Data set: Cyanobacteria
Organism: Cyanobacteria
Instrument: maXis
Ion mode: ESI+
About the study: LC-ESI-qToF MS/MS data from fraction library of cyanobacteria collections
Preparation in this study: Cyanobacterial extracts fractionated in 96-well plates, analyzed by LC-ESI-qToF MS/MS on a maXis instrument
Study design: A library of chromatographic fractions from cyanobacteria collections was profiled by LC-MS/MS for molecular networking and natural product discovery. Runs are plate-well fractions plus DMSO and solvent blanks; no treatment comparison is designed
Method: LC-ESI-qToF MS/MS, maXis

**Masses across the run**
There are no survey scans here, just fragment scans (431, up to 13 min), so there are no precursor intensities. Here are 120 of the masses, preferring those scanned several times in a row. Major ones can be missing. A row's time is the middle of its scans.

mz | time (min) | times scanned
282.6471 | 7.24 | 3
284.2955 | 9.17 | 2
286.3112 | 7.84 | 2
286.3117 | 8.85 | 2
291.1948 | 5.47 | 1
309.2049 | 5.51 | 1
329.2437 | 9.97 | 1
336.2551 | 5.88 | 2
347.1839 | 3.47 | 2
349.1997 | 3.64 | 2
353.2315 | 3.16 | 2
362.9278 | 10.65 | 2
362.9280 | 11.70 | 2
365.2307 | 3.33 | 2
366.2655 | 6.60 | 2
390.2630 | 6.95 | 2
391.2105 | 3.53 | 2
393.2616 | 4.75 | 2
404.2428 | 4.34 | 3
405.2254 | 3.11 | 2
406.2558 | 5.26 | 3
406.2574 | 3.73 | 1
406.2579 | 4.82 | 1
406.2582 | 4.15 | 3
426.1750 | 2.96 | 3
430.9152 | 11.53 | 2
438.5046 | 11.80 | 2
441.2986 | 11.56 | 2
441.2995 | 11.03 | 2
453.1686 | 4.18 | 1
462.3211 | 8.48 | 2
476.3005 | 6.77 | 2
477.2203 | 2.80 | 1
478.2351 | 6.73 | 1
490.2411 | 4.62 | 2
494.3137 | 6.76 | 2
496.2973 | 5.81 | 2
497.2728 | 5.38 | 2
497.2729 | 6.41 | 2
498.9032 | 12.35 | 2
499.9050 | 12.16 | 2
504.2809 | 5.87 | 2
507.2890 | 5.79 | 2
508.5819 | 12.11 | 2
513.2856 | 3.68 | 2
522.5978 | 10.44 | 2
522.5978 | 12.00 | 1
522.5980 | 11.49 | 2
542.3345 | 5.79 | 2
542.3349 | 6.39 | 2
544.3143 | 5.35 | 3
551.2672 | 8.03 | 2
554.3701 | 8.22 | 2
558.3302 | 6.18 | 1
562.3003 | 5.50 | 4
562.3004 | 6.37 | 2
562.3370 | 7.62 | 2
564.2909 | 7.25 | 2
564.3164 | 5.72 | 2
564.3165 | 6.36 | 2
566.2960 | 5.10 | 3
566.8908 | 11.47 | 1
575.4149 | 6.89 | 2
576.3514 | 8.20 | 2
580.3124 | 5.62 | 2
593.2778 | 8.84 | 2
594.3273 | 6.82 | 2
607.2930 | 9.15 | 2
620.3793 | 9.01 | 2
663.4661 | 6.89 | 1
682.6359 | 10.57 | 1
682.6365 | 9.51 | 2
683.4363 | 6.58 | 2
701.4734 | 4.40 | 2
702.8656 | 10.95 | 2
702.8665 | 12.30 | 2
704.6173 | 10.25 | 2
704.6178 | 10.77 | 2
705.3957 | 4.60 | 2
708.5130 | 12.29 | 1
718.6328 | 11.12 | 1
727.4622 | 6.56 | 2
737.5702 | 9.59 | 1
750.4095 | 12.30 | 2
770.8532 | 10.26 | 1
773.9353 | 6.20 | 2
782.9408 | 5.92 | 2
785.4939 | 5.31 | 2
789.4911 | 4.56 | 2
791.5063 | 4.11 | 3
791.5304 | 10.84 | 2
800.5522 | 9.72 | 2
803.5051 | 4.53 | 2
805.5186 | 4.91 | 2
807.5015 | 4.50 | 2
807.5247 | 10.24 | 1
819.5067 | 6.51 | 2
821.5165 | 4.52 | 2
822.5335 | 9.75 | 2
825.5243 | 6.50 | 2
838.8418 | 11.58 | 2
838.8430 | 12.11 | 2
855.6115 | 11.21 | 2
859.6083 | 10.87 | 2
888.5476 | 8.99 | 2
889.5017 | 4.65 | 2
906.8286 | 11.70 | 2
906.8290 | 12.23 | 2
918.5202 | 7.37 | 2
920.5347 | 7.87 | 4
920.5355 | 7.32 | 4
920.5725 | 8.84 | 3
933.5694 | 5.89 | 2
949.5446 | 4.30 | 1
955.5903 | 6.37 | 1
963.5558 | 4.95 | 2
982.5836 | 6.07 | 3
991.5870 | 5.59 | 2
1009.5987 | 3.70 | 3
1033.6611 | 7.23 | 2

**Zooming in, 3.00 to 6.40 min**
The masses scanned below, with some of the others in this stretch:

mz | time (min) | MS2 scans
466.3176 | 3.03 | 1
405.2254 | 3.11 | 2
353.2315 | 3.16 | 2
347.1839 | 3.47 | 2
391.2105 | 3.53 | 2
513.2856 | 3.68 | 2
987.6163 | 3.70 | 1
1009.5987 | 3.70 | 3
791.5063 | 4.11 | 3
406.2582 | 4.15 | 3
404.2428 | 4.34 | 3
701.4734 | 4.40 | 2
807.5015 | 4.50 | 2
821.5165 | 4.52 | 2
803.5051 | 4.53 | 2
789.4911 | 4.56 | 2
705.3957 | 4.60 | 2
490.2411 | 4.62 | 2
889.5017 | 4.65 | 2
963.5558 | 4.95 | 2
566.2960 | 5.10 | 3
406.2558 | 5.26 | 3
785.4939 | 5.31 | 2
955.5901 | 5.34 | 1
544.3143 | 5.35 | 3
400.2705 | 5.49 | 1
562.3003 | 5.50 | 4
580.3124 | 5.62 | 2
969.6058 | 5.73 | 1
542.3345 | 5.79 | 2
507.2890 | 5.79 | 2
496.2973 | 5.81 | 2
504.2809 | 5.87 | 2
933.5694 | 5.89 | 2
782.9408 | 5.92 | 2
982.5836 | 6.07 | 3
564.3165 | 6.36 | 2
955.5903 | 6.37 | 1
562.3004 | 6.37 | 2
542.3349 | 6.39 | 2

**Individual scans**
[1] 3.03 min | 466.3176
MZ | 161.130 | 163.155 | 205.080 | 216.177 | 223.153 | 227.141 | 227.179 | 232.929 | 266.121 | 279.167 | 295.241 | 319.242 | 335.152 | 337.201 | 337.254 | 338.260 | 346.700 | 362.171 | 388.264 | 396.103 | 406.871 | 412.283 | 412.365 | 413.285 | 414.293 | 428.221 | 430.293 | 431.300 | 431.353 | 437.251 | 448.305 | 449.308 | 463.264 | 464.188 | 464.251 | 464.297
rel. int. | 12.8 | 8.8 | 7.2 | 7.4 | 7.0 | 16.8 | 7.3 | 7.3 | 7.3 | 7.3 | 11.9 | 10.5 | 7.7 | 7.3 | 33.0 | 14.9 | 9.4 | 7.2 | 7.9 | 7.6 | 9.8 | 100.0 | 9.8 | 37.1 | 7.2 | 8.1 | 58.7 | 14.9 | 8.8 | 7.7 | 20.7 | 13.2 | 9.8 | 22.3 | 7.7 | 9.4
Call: Composition C26H44NO6+; not identified further. Class: Steroids and steroid derivatives.
Fragment ions: 161.130: C12H17+ | 216.177: C15H22N+ | 223.153: C10H23O5+ | 227.141: C16H19O+ | 227.179: C17H23+ | 319.242: C24H31+ | 337.201: C19H29O5+ | 337.254: C24H33O+ | 412.283: C26H38NO3+ | 430.293: C26H40NO4+ | 448.305: C26H42NO5+

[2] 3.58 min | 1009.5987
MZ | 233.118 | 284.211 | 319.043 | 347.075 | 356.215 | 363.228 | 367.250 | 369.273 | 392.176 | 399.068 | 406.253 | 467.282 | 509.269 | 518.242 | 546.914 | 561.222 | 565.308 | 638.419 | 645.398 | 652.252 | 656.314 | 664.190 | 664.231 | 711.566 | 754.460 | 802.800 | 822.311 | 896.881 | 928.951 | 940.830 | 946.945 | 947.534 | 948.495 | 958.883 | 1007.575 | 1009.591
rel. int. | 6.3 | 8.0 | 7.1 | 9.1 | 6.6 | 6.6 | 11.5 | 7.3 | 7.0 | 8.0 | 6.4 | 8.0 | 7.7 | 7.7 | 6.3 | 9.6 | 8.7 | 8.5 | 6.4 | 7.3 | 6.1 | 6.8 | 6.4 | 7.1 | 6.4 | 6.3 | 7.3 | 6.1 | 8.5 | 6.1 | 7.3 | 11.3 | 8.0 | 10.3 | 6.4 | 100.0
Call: Likely formula C50H82N8O12 ([M+Na]+, ion C50H82N8NaO12+). Class: Carboxylic acids and derivatives. This ion alone may not settle the call.
Fragment ions: 233.118: C14H17O3+ | 664.231: C33H39NNaO12+ | 1009.591: C50H82N8NaO12+ (precursor)

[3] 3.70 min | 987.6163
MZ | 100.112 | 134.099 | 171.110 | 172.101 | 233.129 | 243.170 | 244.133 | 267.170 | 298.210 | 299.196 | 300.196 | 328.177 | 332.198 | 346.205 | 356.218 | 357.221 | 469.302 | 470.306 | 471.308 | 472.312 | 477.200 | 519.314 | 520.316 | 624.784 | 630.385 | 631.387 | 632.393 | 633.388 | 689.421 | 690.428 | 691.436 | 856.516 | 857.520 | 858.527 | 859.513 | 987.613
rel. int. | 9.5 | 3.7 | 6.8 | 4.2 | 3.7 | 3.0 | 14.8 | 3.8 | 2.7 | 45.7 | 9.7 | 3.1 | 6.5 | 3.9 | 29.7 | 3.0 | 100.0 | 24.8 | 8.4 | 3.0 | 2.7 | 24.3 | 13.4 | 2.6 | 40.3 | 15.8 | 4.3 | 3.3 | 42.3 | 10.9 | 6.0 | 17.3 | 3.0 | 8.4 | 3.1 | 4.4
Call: Appears at about the same time as scan 2, and together they fit one molecule, C50H82N8O12, as [M+Na]+ there and [M+H]+ here. That would make the ion C50H83N8O12+.
Fragment ions: 100.112: C6H14N+ | 987.613: C50H83N8O12+ (precursor)

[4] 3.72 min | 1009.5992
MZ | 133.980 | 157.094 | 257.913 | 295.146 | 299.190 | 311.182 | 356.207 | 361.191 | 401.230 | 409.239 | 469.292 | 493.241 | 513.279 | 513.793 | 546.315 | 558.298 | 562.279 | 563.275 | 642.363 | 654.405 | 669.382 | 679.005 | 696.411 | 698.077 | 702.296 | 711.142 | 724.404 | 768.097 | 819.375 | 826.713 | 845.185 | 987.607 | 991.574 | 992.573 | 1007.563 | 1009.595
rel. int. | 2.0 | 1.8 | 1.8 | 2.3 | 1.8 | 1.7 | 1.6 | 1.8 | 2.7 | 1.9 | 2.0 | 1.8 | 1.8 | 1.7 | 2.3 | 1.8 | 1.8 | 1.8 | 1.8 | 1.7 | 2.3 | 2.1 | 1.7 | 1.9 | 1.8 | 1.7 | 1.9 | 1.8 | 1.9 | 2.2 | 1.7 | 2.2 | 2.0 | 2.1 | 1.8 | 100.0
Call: Likely formula C50H82N8O12 ([M+Na]+, ion C50H82N8NaO12+). Class: Carboxylic acids and derivatives. This ion alone may not settle the call.
Fragment ions: 991.574: C50H80N8NaO11+ | 992.573: C50H79N7NaO12+ | 1009.595: C50H82N8NaO12+ (precursor)

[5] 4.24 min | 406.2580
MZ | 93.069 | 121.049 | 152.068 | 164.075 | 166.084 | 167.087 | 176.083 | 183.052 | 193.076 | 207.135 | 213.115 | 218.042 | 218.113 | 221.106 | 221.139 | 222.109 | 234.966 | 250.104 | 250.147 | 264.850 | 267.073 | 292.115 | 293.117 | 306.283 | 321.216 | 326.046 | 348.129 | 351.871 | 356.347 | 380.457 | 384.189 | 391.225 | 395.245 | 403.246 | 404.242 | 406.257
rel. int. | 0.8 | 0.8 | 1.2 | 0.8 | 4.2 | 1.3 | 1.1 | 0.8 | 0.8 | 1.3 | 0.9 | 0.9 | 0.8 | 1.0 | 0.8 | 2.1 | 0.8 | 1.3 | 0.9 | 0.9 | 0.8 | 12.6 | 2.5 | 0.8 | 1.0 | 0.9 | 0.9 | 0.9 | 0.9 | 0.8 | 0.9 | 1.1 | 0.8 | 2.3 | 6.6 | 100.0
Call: Best ion formula, uncertain: C21H37NNaO5+. This ion alone may not settle the call.
Fragment ions: 121.049: C4H9O4+ | 152.068: C6H11NNaO2+ | 166.084: C7H13NNaO2+ | 207.135: C11H20NaO2+ | 218.113: C11H17NNaO2+ | 222.109: C10H17NNaO3+ | 250.104: C11H17NNaO4+ | 292.115: C13H19NNaO5+ | 406.257: C21H37NNaO5+ (precursor)

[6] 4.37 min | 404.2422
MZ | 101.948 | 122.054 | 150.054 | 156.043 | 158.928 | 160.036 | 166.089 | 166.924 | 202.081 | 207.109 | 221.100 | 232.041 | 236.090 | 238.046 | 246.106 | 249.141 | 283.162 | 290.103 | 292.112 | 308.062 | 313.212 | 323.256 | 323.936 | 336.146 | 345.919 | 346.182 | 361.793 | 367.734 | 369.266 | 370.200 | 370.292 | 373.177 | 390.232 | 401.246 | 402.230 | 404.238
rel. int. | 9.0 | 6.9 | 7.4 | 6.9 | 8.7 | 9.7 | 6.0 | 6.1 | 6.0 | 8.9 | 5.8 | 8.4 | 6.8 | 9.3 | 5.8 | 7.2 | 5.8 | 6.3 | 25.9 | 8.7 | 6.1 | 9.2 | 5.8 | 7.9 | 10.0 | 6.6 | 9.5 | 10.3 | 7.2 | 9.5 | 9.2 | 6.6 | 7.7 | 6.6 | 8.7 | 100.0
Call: Best ion formula, uncertain: C21H35NNaO5+. This ion alone may not settle the call.

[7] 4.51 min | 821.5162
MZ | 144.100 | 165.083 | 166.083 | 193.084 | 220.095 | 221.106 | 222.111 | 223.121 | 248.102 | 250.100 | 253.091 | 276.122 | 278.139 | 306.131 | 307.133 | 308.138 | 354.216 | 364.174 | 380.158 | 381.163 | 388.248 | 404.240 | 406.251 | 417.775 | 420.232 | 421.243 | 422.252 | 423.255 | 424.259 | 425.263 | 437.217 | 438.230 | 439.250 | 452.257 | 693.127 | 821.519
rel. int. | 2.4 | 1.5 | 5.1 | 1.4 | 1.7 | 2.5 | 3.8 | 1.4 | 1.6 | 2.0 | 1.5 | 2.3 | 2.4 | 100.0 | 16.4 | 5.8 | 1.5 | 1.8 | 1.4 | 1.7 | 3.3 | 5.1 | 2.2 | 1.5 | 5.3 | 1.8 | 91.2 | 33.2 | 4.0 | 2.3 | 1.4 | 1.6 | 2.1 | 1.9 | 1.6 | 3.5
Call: Composition C42H74N2NaO12+; not identified further. Class: Carboxylic acids and derivatives.
Fragment ions: 166.083: C7H13NNaO2+ | 821.519: C42H74N2NaO12+ (precursor)

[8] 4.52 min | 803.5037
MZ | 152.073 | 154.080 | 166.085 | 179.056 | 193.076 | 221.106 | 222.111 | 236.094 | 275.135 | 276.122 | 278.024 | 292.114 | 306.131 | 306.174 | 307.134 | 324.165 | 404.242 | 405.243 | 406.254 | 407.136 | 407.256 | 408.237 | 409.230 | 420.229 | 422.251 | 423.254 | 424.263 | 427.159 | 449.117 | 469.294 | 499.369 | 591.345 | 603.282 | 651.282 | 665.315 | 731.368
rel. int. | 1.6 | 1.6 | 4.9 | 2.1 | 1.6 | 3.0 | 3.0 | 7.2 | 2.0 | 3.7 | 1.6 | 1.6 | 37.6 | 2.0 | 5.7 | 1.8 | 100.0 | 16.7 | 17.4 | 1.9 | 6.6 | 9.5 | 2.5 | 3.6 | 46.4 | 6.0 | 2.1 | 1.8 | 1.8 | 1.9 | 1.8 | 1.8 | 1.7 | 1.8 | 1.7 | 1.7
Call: Composition C42H72N2NaO11+; not identified further. This ion alone may not settle the call.

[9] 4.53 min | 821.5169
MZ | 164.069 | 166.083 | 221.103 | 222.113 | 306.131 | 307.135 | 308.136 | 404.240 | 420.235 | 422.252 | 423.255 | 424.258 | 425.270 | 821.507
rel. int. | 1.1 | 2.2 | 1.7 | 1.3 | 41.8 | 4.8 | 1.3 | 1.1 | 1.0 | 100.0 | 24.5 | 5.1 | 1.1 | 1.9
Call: Composition C42H74N2NaO12+; not identified further. Class: Carboxylic acids and derivatives.

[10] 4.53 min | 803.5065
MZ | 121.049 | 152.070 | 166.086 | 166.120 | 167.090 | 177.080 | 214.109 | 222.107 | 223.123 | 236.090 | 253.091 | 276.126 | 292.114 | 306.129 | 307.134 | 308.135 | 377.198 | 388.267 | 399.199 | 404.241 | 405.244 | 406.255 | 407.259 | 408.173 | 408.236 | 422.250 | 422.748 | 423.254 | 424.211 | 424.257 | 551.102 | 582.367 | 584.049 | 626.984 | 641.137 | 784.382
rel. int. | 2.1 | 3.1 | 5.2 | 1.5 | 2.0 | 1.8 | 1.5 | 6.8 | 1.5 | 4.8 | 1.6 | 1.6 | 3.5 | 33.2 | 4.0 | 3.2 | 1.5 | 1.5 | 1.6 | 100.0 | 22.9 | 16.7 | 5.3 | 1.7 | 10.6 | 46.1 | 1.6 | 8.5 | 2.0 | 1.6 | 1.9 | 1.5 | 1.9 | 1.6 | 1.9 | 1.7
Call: Best ion formula, uncertain: C42H72N2NaO11+. This ion alone may not settle the call.
Fragment ions: 166.086: C9H12NO2+

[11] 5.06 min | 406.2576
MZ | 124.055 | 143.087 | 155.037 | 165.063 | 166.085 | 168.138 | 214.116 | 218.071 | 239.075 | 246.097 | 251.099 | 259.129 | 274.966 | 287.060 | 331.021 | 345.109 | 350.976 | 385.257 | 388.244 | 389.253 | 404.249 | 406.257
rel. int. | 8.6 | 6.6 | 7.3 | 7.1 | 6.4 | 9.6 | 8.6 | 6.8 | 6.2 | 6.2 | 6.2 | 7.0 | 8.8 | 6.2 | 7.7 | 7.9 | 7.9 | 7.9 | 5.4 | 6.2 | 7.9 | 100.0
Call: Best ion formula, uncertain: C21H37NNaO5+. This ion alone may not settle the call.

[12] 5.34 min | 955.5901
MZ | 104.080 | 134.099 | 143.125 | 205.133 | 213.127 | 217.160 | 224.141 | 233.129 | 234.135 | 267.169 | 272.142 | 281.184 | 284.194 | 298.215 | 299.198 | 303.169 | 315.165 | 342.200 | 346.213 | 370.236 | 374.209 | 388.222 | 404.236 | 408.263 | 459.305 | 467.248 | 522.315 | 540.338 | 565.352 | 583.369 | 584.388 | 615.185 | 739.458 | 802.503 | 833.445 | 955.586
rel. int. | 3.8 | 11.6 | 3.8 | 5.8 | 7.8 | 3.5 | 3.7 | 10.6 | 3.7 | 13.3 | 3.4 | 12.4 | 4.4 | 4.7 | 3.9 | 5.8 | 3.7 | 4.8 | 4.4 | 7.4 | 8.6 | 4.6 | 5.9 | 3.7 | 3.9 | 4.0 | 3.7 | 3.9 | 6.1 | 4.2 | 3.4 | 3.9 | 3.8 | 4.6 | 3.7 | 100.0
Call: Best ion formula, uncertain: C49H79N8O11+.
Fragment ions: 205.133: C12H17N2O+ | 213.127: C15H17O+ | 217.160: C15H21O+ | 233.129: C13H17N2O2+ | 955.586: C49H79N8O11+ (precursor)
Chance of each structure for C49H78N8O11 [M+H]+: Desmethoxymajusculamide C, CCC(C)C1OC(=O)C(C)C(CC)NC(=O)C(C)NC(=O)C(C)(C)C(=O)C(C)NC(=O)C(Cc2ccccc2)N(C)C(=O)C(C(C)C)N(C)C(=O)CNC(=O)C(C(C)CC)N(C)C(=O)CNC1=O (0.20) | CCC(C)C1OC(=O)C(C)C(CC)NC(=O)C(C)NC(=O)C(C)(C)C(=O)C(C)NC(=O)C(Cc2ccccc2)N(C)C(=O)C(C(C)C)N(C)C(=O)CNC(=O)C(CC(C)C)N(C)C(=O)CNC1=O (0.07) | other (0.73)

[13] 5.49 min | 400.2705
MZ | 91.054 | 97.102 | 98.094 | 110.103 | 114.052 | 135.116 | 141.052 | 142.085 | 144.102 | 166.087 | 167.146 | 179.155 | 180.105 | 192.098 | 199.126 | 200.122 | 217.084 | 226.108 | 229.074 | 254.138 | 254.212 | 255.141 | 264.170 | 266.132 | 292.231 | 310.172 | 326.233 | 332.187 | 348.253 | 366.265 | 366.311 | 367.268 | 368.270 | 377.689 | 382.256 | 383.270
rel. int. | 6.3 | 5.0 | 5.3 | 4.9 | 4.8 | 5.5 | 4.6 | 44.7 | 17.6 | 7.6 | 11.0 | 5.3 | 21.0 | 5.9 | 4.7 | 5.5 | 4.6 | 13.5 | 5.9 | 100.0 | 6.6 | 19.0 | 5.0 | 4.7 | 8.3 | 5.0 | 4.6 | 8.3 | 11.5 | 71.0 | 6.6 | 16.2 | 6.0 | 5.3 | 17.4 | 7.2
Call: Best ion formula, uncertain: C21H38NO6+.
Fragment ions: 91.054: C7H7+ | 97.102: C7H13+ | 135.116: C10H15+ | 142.085: C7H12NO2+ | 144.102: C7H14NO2+ | 166.087: C9H12NO2+ | 217.084: C13H13O3+ | 226.108: C11H16NO4+ | 254.138: C13H20NO4+ | 254.212: C15H28NO2+ | 326.233: C18H32NO4+ | 382.256: C21H36NO5+

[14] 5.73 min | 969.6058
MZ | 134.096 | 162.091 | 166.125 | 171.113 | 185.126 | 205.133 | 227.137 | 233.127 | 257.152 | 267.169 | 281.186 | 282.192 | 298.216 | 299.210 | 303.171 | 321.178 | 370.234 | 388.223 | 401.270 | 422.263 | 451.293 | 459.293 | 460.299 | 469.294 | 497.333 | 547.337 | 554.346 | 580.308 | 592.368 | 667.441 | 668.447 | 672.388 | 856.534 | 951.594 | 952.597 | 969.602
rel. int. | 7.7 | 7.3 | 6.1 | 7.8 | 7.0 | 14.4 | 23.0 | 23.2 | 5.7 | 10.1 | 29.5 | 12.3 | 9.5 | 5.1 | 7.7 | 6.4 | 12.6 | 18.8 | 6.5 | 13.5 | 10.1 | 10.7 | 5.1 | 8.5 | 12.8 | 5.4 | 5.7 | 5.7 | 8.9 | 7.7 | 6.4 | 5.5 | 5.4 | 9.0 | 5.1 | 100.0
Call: Likely formula C50H80N8O11 ([M+H]+, ion C50H81N8O11+).
Fragment ions: 134.096: C9H12N+ | 162.091: C10H12NO+ | 171.113: C8H15N2O2+ | 205.133: C12H17N2O+ | 951.594: C50H79N8O10+ | 969.602: C50H81N8O11+ (precursor)

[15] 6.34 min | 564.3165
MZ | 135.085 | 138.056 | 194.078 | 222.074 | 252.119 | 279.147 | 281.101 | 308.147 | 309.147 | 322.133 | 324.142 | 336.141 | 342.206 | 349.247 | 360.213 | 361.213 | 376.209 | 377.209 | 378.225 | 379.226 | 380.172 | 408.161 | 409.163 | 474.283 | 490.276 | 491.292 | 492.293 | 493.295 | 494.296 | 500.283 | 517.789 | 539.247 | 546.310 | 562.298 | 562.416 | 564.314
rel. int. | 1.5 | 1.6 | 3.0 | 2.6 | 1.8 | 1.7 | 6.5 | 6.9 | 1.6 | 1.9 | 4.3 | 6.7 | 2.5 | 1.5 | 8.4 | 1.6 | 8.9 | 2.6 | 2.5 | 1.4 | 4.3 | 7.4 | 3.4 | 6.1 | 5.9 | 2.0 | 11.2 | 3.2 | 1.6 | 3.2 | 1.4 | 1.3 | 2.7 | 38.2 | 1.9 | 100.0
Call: Best ion formula, uncertain: C28H47NNaO9+.
Fragment ions: 138.056: C7H8NO2+ | 194.078: C8H13NNaO3+ | 252.119: C11H19NNaO4+ | 342.206: C19H29NNaO3+ | 361.213: C25H29O2+ | 377.209: C25H29O3+ | 408.161: C18H27NNaO8+ | 564.314: C28H47NNaO9+ (precursor)

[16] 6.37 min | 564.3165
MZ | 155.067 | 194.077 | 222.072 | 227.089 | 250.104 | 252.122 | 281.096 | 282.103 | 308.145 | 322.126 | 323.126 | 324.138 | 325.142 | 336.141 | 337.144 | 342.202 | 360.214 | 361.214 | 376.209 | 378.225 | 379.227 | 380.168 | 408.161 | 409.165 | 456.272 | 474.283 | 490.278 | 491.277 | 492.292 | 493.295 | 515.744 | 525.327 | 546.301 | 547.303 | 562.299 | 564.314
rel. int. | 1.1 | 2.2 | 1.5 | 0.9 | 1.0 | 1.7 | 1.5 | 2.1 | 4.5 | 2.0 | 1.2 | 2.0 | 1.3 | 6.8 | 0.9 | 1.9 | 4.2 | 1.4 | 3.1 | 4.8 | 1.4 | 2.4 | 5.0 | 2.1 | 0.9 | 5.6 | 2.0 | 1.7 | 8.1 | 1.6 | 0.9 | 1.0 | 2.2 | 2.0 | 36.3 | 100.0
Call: Best ion formula, uncertain: C28H47NNaO9+.
Fragment ions: 194.077: C8H13NNaO3+ | 222.072: C9H13NNaO4+ | 324.138: C14H23NNaO6+ | 342.202: C19H29NNaO3+ | 408.161: C18H27NNaO8+ | 546.301: C28H45NNaO8+ | 564.314: C28H47NNaO9+ (precursor)

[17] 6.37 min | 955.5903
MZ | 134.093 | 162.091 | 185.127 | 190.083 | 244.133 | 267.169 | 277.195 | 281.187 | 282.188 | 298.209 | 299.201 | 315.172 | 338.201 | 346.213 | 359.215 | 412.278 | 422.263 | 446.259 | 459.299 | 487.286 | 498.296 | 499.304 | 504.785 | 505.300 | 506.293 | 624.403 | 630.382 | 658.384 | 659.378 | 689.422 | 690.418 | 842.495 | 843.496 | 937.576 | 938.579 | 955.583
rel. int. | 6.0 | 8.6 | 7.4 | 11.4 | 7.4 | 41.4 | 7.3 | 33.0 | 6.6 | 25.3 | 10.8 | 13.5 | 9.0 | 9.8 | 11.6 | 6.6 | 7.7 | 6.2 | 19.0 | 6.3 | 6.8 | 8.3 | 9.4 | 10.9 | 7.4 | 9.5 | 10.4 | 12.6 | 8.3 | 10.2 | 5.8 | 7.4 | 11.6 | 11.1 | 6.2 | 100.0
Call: Best ion formula, uncertain: C49H79N8O11+.
Fragment ions: 134.093: C4H12N3O2+ | 162.091: C10H12NO+ | 338.201: C12H28N5O6+ | 937.576: C49H77N8O10+ | 955.583: C49H79N8O11+ (precursor)
Chance of each structure for C49H78N8O11 [M+H]+: Desmethoxymajusculamide C, CCC(C)C1OC(=O)C(C)C(CC)NC(=O)C(C)NC(=O)C(C)(C)C(=O)C(C)NC(=O)C(Cc2ccccc2)N(C)C(=O)C(C(C)C)N(C)C(=O)CNC(=O)C(C(C)CC)N(C)C(=O)CNC1=O (0.29) | CCC(C)C1OC(=O)C(C)C(CC)NC(=O)C(C)NC(=O)C(C)(C)C(=O)C(C)NC(=O)C(Cc2ccccc2)N(C)C(=O)C(C(C)C)N(C)C(=O)CNC(=O)C(CC(C)C)N(C)C(=O)CNC1=O (0.05) | other (0.66)

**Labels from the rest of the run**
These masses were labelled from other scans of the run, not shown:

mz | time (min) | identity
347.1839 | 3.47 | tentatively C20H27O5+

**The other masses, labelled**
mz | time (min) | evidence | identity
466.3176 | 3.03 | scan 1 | C26H44NO6+
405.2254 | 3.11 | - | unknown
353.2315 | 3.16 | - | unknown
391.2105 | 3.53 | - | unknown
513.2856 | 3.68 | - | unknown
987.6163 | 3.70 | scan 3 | probably C50H82N8O12 [M+H]+
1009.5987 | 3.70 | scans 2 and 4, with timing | probably [M+Na]+ of the molecule that gives 987.6163 (C50H82N8O12)
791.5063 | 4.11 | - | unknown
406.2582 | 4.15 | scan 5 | tentatively C21H37NNaO5+
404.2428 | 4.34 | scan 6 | tentatively C21H35NNaO5+
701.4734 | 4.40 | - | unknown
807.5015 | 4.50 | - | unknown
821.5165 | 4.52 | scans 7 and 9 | C42H74N2NaO12+
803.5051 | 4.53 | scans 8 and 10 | probably C42H72N2NaO11+
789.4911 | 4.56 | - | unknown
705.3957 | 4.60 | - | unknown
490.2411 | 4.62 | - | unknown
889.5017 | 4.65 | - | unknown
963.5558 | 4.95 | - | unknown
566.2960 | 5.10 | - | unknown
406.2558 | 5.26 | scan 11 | tentatively C21H37NNaO5+
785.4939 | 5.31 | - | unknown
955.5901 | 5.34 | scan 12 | tentatively C49H79N8O11+
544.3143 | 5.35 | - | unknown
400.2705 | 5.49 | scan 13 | tentatively C21H38NO6+
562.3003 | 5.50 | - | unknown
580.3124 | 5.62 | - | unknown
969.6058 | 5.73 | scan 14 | probably C50H80N8O11 [M+H]+
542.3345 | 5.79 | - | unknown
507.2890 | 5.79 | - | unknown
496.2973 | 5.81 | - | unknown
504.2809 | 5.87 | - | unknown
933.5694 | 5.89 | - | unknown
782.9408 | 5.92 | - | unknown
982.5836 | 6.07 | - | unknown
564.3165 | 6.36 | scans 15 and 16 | tentatively C28H47NNaO9+
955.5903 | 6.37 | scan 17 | tentatively C49H79N8O11+
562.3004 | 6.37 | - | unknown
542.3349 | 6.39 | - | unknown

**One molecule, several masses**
- At 3.70 min, 2 masses probably come from one molecule, C50H82N8O12: 987.6163 [M+H]+ and 1009.5987 [M+Na]+.